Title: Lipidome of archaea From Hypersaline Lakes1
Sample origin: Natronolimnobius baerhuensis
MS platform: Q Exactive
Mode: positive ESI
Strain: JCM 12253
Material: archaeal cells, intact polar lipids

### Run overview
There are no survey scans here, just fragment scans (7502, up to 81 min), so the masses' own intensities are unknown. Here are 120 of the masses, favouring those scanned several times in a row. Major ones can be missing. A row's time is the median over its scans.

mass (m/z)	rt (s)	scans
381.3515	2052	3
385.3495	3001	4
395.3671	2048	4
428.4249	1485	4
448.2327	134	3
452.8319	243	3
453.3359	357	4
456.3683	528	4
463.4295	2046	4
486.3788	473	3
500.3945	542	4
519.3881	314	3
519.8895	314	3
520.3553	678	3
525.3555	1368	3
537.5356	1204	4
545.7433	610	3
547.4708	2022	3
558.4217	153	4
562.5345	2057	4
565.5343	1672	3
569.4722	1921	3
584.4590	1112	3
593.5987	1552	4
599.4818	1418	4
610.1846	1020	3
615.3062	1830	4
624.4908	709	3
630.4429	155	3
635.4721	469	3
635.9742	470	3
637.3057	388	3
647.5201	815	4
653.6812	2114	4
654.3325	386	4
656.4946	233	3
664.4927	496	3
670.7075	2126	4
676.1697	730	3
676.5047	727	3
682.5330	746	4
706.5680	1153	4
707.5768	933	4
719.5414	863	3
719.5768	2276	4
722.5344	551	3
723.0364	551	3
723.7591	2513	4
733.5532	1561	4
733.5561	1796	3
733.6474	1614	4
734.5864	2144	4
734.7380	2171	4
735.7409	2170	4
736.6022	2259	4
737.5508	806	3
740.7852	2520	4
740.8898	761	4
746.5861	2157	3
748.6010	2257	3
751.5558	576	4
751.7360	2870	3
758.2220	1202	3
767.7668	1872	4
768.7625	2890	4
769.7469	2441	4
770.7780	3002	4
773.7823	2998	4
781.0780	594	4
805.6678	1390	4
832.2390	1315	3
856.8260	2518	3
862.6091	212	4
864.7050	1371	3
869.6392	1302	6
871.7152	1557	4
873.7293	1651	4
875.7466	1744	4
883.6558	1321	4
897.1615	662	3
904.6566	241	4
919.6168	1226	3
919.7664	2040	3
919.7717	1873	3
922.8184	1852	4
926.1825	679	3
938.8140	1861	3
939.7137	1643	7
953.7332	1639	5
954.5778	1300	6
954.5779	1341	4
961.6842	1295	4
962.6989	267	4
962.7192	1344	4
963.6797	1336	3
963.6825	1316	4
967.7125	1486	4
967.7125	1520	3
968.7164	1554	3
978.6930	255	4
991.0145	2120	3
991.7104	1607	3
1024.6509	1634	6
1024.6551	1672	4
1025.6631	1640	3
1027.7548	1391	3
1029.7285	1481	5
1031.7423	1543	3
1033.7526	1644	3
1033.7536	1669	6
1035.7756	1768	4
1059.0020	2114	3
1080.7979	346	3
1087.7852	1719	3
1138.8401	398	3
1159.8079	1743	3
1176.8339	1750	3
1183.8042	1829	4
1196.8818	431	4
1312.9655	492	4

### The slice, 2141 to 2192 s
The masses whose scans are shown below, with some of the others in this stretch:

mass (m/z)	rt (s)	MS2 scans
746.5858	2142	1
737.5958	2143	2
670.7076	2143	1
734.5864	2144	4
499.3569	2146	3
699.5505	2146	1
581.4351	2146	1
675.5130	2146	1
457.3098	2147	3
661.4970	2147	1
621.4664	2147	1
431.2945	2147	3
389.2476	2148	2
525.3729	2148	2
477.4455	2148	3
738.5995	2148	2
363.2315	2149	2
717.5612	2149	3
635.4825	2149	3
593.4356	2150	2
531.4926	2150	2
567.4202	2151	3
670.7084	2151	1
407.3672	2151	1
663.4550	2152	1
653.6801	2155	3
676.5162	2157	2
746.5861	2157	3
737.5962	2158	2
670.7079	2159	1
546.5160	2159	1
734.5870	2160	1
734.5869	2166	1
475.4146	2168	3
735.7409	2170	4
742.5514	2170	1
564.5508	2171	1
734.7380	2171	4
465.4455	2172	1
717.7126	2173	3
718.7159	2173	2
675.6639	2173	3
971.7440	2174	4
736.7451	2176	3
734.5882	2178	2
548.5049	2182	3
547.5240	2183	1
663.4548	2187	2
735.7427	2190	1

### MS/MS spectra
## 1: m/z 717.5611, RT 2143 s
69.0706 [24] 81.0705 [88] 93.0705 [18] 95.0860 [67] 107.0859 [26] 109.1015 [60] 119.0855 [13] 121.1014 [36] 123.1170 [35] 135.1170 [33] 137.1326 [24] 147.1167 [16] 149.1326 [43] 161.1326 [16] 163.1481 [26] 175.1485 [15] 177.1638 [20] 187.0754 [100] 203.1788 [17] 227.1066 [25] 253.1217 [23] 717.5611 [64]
[M+H]+ of C51H72O2; a weak lead is MK-8, CC(C)=CCCC(C)=CCCC(C)=CCCC(C)=CCCC(C)=CCCC(C)=CCCC(C)=CCCC(C)=CCC1=C(C)C(=O)c2ccccc2C1=O or something close to it.
Peak formulas, by exact mass:
  717.5611 precursor
  227.1066 C15H15O2+
  187.0754 C12H11O2+
  177.1638 C13H21+
  175.1485 C13H19+
  163.1481 C12H19+
  161.1326 C12H17+
  149.1326 C11H17+
  147.1167 C11H15+
  137.1326 C10H17+
  135.1170 C10H15+
  123.1170 C9H15+
  121.1014 C9H13+
  119.0855 C9H11+
  109.1015 C8H13+
  107.0859 C8H11+
  95.0860 C7H11+
  93.0705 C7H9+
  81.0705 C6H9+
  69.0706 C5H9+
Possible structures for C51H72O2 [M+H]+ (probability):
  MK-8, CC(C)=CCCC(C)=CCCC(C)=CCCC(C)=CCCC(C)=CCCC(C)=CCCC(C)=CCCC(C)=CCC1=C(C)C(=O)c2ccccc2C1=O (0.42)
  CCC(C)=CCCC(C)=CCCC(C)=CCCC(C)=CCCC(C)=CCCC(C)=CCCC(C)=CCCC(C)=CCC1=CC(=O)c2ccccc2C1=O (0.07)
  CC(C)=CCCC(C)=CCCC(C)=CCCC(C)=CCCC(C)=CCCC(C)=CCCC(C)=CCCC(C)=CCC1=CC(=O)c2c(C)cccc2C1=O (0.05)
  none of these (0.46)

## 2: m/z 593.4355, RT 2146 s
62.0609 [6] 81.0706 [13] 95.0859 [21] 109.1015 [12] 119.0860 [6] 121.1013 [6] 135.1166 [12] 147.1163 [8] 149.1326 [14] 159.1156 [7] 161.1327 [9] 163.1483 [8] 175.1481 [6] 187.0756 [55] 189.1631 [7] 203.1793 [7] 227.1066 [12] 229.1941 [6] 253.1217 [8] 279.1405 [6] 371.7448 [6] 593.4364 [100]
Small ions: 163.1483 C12H19+, 161.1327 C12H17+, 149.1326 C11H17+, 121.1013 C9H13+, 119.0860 C9H11+, 109.1015 C8H13+, 95.0859 C7H11+, 81.0706 C6H9+.

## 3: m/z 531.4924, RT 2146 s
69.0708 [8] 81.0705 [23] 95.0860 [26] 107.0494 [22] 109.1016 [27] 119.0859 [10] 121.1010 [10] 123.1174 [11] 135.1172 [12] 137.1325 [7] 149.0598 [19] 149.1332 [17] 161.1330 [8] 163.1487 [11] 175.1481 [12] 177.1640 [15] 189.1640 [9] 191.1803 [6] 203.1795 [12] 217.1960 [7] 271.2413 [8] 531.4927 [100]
Small ions: 163.1487 C12H19+, 161.1330 C12H17+, 149.1332 C11H17+, 137.1325 C10H17+, 135.1172 C10H15+, 123.1174 C9H15+, 119.0859 C9H11+, 109.1016 C8H13+, 107.0494 C7H7O+, 95.0860 C7H11+, 81.0705 C6H9+. Ranked ion formulas (unconfirmed): C39H63+ 0.40.

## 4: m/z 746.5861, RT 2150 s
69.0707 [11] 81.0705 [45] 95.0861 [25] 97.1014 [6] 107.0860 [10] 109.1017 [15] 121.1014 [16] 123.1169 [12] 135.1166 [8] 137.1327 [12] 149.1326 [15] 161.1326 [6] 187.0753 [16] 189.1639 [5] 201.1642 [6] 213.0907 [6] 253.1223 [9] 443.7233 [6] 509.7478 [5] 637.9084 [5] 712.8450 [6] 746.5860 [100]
Small ions: 161.1326 C12H17+, 149.1326 C11H17+, 137.1327 C10H17+, 123.1169 C9H15+, 121.1014 C9H13+, 109.1017 C8H13+, 107.0860 C8H11+, 97.1014 C7H13+, 95.0861 C7H11+, 81.0705 C6H9+, 69.0707 C5H9+.

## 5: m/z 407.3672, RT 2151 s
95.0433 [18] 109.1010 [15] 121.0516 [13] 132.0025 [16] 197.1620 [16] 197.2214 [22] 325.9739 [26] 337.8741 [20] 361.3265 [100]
Mass differences fit C2H6O to 361.3265. Small ions: 121.0516 C5H5N4+.

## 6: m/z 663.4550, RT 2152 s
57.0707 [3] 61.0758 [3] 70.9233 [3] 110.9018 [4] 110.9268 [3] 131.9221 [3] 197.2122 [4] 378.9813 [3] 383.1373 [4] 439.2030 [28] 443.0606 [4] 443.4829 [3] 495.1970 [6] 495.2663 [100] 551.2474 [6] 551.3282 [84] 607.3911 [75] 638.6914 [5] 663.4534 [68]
Neutral formula C42H63O4P ([M+H]+); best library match Tris(2,4-di-tert-butylphenyl)phosphate, SMILES CC(C)(C)c1ccc(OP(=O)(Oc2ccc(C(C)(C)C)cc2C(C)(C)C)Oc2ccc(C(C)(C)C)cc2C(C)(C)C)c(C(C)(C)C)c1.
Peak formulas, by exact mass:
  663.4534 precursor
  495.2663 C30H40O4P+

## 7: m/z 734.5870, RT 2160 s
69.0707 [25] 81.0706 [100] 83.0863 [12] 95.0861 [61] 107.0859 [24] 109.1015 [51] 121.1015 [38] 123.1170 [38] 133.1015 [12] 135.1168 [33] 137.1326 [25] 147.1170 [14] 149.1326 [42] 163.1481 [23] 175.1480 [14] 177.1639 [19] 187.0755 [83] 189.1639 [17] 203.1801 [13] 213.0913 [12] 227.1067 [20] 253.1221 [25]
Likely formula C51H72O2 ([M+NH4]+, ion C51H76NO2+).
Peak formulas, by exact mass:
  227.1067 C15H15O2+
  213.0913 C14H13O2+
  203.1801 C15H23+
  189.1639 C14H21+
  187.0755 C12H11O2+
  177.1639 C13H21+
  175.1480 C13H19+
  163.1481 C12H19+
  149.1326 C11H17+
  147.1170 C11H15+
  137.1326 C10H17+
  135.1168 C10H15+
  133.1015 C10H13+
  123.1170 C9H15+
  121.1015 C9H13+
  109.1015 C8H13+
  107.0859 C8H11+
  95.0861 C7H11+
  83.0863 C6H11+
  81.0706 C6H9+
  69.0707 C5H9+
Possible structures for C51H72O2 [M+NH4]+ (probability):
  MK-8, CC(C)=CCCC(C)=CCCC(C)=CCCC(C)=CCCC(C)=CCCC(C)=CCCC(C)=CCCC(C)=CCC1=C(C)C(=O)c2ccccc2C1=O (0.29)
  CC(C)=CCCC(C)=CCCC(C)=CCCC(C)=CCCC(C)=CCCC(C)=CCCC(C)=CCCC(C)=CCC1=CC(=O)c2c(C)cccc2C1=O (0.07)
  CCC(C)=CCCC(C)=CCCC(C)=CCCC(C)=CCCC(C)=CCCC(C)=CCCC(C)=CCCC(C)=CCC1=CC(=O)c2ccccc2C1=O (0.05)
  none of these (0.59)

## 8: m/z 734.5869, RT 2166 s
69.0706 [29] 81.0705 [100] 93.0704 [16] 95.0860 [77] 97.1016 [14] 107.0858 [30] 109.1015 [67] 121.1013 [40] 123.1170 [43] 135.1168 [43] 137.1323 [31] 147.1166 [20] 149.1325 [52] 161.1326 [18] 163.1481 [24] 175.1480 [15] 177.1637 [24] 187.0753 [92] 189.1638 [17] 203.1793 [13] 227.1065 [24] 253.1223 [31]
Likely formula C51H72O2 ([M+NH4]+, ion C51H76NO2+).
Peak formulas, by exact mass:
  189.1638 C14H21+
  187.0753 C12H11O2+
  177.1637 C13H21+
  175.1480 C13H19+
  163.1481 C12H19+
  161.1326 C12H17+
  149.1325 C11H17+
  147.1166 C11H15+
  137.1323 C10H17+
  135.1168 C10H15+
  123.1170 C9H15+
  121.1013 C9H13+
  109.1015 C8H13+
  107.0858 C8H11+
  97.1016 C7H13+
  95.0860 C7H11+
  93.0704 C7H9+
  81.0705 C6H9+
  69.0706 C5H9+
Possible structures for C51H72O2 [M+NH4]+ (probability):
  MK-8, CC(C)=CCCC(C)=CCCC(C)=CCCC(C)=CCCC(C)=CCCC(C)=CCCC(C)=CCCC(C)=CCC1=C(C)C(=O)c2ccccc2C1=O (0.29)
  CC(C)=CCCC(C)=CCCC(C)=CCCC(C)=CCCC(C)=CCCC(C)=CCCC(C)=CCCC(C)=CCC1=CC(=O)c2c(C)cccc2C1=O (0.07)
  CCC(C)=CCCC(C)=CCCC(C)=CCCC(C)=CCCC(C)=CCCC(C)=CCCC(C)=CCCC(C)=CCC1=CC(=O)c2ccccc2C1=O (0.05)
  none of these (0.59)

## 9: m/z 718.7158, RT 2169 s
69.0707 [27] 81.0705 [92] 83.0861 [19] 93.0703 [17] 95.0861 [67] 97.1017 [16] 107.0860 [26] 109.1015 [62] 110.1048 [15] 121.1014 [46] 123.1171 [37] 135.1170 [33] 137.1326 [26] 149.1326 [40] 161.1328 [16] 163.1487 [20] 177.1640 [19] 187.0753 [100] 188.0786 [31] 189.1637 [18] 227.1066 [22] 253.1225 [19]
Small ions: 163.1487 C12H19+, 161.1328 C12H17+, 149.1326 C11H17+, 137.1326 C10H17+, 135.1170 C10H15+, 123.1171 C9H15+, 121.1014 C9H13+, 109.1015 C8H13+, 107.0860 C8H11+, 97.1017 C7H13+, 95.0861 C7H11+, 93.0703 C7H9+, 83.0861 C6H11+, 81.0705 C6H9+, 69.0707 C5H9+.

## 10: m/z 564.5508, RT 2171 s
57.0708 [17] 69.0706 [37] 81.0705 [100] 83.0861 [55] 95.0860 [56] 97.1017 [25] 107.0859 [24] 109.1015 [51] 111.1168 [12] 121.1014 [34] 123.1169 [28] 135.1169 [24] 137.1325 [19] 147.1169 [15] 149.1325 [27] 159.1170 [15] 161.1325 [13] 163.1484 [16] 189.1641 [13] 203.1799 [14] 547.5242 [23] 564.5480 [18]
Tentative composition C40H70N+.
Peak formulas, by exact mass:
  564.5480 precursor
  547.5242 C40H67+ (NH3 lost)
  203.1799 C15H23+
  189.1641 C14H21+
  163.1484 C12H19+
  161.1325 C12H17+
  159.1170 C12H15+
  149.1325 C11H17+
  147.1169 C11H15+
  137.1325 C10H17+
  135.1169 C10H15+
  123.1169 C9H15+
  121.1014 C9H13+
  111.1168 C8H15+
  109.1015 C8H13+
  107.0859 C8H11+
  97.1017 C7H13+
  95.0860 C7H11+
  83.0861 C6H11+
  81.0705 C6H9+
  69.0706 C5H9+
  57.0708 C4H9+

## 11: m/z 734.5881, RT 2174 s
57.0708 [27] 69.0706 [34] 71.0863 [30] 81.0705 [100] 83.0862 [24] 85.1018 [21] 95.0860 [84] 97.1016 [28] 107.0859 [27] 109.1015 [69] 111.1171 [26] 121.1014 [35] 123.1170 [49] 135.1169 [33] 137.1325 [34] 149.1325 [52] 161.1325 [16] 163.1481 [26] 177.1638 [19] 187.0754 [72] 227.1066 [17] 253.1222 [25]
Likely formula C51H72O2 ([M+NH4]+, ion C51H76NO2+). Class: Prenol lipids.
Peak formulas, by exact mass:
  187.0754 C12H11O2+
  177.1638 C13H21+
  163.1481 C12H19+
  161.1325 C12H17+
  149.1325 C11H17+
  137.1325 C10H17+
  135.1169 C10H15+
  123.1170 C9H15+
  121.1014 C9H13+
  111.1171 C8H15+
  109.1015 C8H13+
  107.0859 C8H11+
  97.1016 C7H13+
  95.0860 C7H11+
  85.1018 C6H13+
  83.0862 C6H11+
  81.0705 C6H9+
  71.0863 C5H11+
  69.0706 C5H9+
  57.0708 C4H9+
Possible structures for C51H72O2 [M+NH4]+ (probability):
  MK-8, CC(C)=CCCC(C)=CCCC(C)=CCCC(C)=CCCC(C)=CCCC(C)=CCCC(C)=CCCC(C)=CCC1=C(C)C(=O)c2ccccc2C1=O (0.29)
  CC(C)=CCCC(C)=CCCC(C)=CCCC(C)=CCCC(C)=CCCC(C)=CCCC(C)=CCCC(C)=CCC1=CC(=O)c2c(C)cccc2C1=O (0.07)
  CCC(C)=CCCC(C)=CCCC(C)=CCCC(C)=CCCC(C)=CCCC(C)=CCCC(C)=CCCC(C)=CCC1=CC(=O)c2ccccc2C1=O (0.05)
  none of these (0.59)

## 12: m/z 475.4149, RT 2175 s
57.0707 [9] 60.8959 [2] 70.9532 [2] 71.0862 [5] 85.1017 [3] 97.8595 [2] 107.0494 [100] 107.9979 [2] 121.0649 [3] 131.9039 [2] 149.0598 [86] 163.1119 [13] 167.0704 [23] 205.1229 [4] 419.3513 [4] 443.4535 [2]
Ion formula C31H55O3+; adduct and structure open.
Peak formulas, by exact mass:
  205.1229 C13H17O2+
  167.0704 C9H11O3+
  163.1119 C11H15O+
  149.0598 C9H9O2+
  107.0494 C7H7O+
  71.0862 C5H11+
  57.0707 C4H9+

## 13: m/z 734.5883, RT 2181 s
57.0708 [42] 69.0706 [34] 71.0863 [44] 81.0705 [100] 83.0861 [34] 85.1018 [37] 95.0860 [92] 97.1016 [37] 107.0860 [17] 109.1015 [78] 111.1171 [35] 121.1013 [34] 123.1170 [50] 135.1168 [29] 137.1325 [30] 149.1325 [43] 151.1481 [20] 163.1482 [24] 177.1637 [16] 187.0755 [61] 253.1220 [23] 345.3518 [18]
Likely formula C51H72O2 ([M+NH4]+, ion C51H76NO2+).
Peak formulas, by exact mass:
  187.0755 C12H11O2+
  177.1637 C13H21+
  163.1482 C12H19+
  151.1481 C11H19+
  149.1325 C11H17+
  137.1325 C10H17+
  135.1168 C10H15+
  123.1170 C9H15+
  121.1013 C9H13+
  111.1171 C8H15+
  109.1015 C8H13+
  107.0860 C8H11+
  97.1016 C7H13+
  95.0860 C7H11+
  85.1018 C6H13+
  83.0861 C6H11+
  81.0705 C6H9+
  71.0863 C5H11+
  69.0706 C5H9+
  57.0708 C4H9+
Possible structures for C51H72O2 [M+NH4]+ (probability):
  MK-8, CC(C)=CCCC(C)=CCCC(C)=CCCC(C)=CCCC(C)=CCCC(C)=CCCC(C)=CCCC(C)=CCC1=C(C)C(=O)c2ccccc2C1=O (0.29)
  CC(C)=CCCC(C)=CCCC(C)=CCCC(C)=CCCC(C)=CCCC(C)=CCCC(C)=CCCC(C)=CCC1=CC(=O)c2c(C)cccc2C1=O (0.07)
  CCC(C)=CCCC(C)=CCCC(C)=CCCC(C)=CCCC(C)=CCCC(C)=CCCC(C)=CCCC(C)=CCC1=CC(=O)c2ccccc2C1=O (0.05)
  none of these (0.59)

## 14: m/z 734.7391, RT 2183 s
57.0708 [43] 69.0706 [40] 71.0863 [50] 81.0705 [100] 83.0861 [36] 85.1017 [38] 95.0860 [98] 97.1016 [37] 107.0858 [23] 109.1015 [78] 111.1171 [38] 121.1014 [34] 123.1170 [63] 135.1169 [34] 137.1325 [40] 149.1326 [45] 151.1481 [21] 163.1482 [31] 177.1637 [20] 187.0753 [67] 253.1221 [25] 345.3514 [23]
Ranked ion formulas (unconfirmed): C48H96NO3+ 0.74. If C48H96NO3+: peaks explained: 177.1637 C13H21+, 163.1482 C12H19+, 151.1481 C11H19+, 149.1326 C11H17+, 137.1325 C10H17+, 135.1169 C10H15+, 123.1170 C9H15+, 121.1014 C9H13+, 111.1171 C8H15+, 109.1015 C8H13+, 107.0858 C8H11+, 97.1016 C7H13+, 95.0860 C7H11+, 85.1017 C6H13+, 83.0861 C6H11+, 81.0705 C6H9+, 71.0863 C5H11+, 69.0706 C5H9+, 57.0708 C4H9+.

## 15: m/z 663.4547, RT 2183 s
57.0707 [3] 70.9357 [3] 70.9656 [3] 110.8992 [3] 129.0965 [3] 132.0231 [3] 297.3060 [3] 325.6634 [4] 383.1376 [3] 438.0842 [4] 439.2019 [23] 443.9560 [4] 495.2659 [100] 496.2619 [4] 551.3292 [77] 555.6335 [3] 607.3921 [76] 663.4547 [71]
Tris(2,4-di-tert-butylphenyl)phosphate, C42H63O4P, [M+H]+, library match (level 2). SMILES CC(C)(C)c1ccc(OP(=O)(Oc2ccc(C(C)(C)C)cc2C(C)(C)C)Oc2ccc(C(C)(C)C)cc2C(C)(C)C)c(C(C)(C)C)c1.
Peak formulas, by exact mass:
  663.4547 precursor
  607.3921 C38H56O4P+ (C4H8 lost)
  551.3292 C34H48O4P+

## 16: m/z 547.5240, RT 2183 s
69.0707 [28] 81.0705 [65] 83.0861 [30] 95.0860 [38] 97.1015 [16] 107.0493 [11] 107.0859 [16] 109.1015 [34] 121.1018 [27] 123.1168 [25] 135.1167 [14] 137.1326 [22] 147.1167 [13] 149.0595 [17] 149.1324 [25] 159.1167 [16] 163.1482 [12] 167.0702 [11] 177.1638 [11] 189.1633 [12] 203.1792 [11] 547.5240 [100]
Ranked ion formulas (unconfirmed): C40H67+ 0.75. If C40H67+: assigned product ions: 177.1638 C13H21+, 163.1482 C12H19+, 159.1167 C12H15+, 149.1324 C11H17+, 147.1167 C11H15+, 137.1326 C10H17+, 135.1167 C10H15+, 123.1168 C9H15+, 121.1018 C9H13+, 109.1015 C8H13+, 107.0859 C8H11+, 97.1015 C7H13+, 95.0860 C7H11+, 83.0861 C6H11+, 81.0705 C6H9+, 69.0707 C5H9+.

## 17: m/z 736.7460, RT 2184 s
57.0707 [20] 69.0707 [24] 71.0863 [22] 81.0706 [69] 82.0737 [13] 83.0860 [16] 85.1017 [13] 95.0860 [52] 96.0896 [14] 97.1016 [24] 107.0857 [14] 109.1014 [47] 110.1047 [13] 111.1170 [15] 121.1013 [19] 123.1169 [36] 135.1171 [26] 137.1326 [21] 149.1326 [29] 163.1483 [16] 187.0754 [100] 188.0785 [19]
Small ions: 163.1483 C12H19+, 149.1326 C11H17+, 137.1326 C10H17+, 135.1171 C10H15+, 123.1169 C9H15+, 121.1013 C9H13+, 111.1170 C8H15+, 109.1014 C8H13+, 107.0857 C8H11+, 97.1016 C7H13+, 95.0860 C7H11+, 85.1017 C6H13+, 83.0860 C6H11+, 81.0706 C6H9+, 71.0863 C5H11+, 69.0707 C5H9+.

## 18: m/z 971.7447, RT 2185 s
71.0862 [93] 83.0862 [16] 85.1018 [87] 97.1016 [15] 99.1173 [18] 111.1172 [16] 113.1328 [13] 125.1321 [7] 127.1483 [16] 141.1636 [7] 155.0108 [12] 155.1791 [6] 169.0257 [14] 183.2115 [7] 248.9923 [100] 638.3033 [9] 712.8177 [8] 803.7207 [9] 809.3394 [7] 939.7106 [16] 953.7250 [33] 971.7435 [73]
Small ions: 169.0257 C6H5N2O4+, 127.1483 C9H19+, 113.1328 C8H17+, 111.1172 C8H15+, 99.1173 C7H15+, 97.1016 C7H13+, 85.1018 C6H13+, 83.0862 C6H11+, 71.0862 C5H11+.

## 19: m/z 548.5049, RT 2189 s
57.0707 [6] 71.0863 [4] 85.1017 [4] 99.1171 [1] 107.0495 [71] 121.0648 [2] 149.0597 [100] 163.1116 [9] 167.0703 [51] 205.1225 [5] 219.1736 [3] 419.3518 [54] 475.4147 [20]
[M+NH4]+ of C35H62O3; probably Irganox 1076, CCCCCCCCCCCCCCCCCCOC(=O)CCc1cc(C(C)(C)C)c(O)c(C(C)(C)C)c1 or a near isomer.
Peak formulas, by exact mass:
  205.1225 C13H17O2+
  167.0703 C9H11O3+
  163.1116 C11H15O+
  149.0597 C9H9O2+
  107.0495 C7H7O+
  57.0707 C4H9+

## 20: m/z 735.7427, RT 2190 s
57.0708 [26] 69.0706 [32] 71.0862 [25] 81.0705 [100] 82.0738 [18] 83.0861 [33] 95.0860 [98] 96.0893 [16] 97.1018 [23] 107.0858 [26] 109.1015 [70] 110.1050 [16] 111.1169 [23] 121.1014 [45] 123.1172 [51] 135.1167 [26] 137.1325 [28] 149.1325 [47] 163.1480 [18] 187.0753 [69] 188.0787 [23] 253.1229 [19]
Small ions: 149.1325 C11H17+, 137.1325 C10H17+, 123.1172 C9H15+, 121.1014 C9H13+, 111.1169 C8H15+, 109.1015 C8H13+, 107.0858 C8H11+, 97.1018 C7H13+, 95.0860 C7H11+, 83.0861 C6H11+, 81.0705 C6H9+, 71.0862 C5H11+, 69.0706 C5H9+.

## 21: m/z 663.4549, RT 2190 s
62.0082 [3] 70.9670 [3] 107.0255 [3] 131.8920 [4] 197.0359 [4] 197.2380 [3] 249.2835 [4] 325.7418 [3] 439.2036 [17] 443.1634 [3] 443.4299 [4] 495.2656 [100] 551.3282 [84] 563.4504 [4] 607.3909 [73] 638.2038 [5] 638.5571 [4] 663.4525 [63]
[M+H]+ of C42H63O4P, probably Tris(2,4-di-tert-butylphenyl)phosphate, CC(C)(C)c1ccc(OP(=O)(Oc2ccc(C(C)(C)C)cc2C(C)(C)C)Oc2ccc(C(C)(C)C)cc2C(C)(C)C)c(C(C)(C)C)c1.

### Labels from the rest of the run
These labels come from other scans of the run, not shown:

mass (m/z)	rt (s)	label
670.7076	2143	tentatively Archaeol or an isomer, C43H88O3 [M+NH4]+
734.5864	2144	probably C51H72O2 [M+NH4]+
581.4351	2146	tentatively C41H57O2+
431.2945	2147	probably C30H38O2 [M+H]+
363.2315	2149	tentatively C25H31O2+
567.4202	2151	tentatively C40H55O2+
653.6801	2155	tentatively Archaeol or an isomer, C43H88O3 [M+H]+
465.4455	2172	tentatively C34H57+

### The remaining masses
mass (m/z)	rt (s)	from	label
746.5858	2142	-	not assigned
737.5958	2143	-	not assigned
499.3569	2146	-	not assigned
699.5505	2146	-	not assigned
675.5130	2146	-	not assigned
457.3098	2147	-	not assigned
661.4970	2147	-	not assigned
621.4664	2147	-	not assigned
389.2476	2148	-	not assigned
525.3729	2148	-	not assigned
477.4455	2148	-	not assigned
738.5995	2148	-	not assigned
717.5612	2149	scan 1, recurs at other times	tentatively MK-8 or an isomer, C51H72O2 [M+H]+ (perhaps background, or a peak's tail)
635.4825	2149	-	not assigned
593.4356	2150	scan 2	not assigned
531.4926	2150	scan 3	not assigned
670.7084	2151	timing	probably [M+NH4]+ of the molecule that gives 653.6801 (tentatively Archaeol or an isomer)
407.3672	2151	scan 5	not assigned
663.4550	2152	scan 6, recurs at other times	putatively Tris(2,4-di-tert-butylphenyl)phosphate, C42H63O4P [M+H]+, usually a lab contaminant (perhaps background, or a peak's tail)
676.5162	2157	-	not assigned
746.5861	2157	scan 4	not assigned
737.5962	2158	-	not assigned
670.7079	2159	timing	probably [M+NH4]+ of the molecule that gives 653.6801 (tentatively Archaeol or an isomer)
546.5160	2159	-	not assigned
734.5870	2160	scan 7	probably C51H72O2 [M+NH4]+
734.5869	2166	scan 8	probably C51H72O2 [M+NH4]+
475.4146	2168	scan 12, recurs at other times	C31H55O3+ (perhaps background, or a peak's tail)
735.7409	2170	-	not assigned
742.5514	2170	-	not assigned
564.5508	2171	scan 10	tentatively C40H70N+
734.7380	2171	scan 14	not assigned
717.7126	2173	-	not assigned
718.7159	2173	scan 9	not assigned
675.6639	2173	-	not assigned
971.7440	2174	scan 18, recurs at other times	not assigned (perhaps background, or a peak's tail)
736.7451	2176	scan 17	not assigned
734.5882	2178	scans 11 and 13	probably C51H72O2 [M+NH4]+
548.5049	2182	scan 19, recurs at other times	likely Irganox 1076 or an isomer, C35H62O3 [M+NH4]+, usually a lab contaminant (perhaps background, or a peak's tail)
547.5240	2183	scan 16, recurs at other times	not assigned (perhaps background, or a peak's tail)
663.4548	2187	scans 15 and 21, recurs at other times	putatively Tris(2,4-di-tert-butylphenyl)phosphate, C42H63O4P [M+H]+, usually a lab contaminant (perhaps background, or a peak's tail)
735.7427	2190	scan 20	not assigned

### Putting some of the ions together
- At 2155 s, 3 masses probably come from one molecule, tentatively Archaeol or an isomer (C43H88O3): 653.6801 [M+H]+, 670.7079 [M+NH4]+ and 670.7084 [M+NH4]+.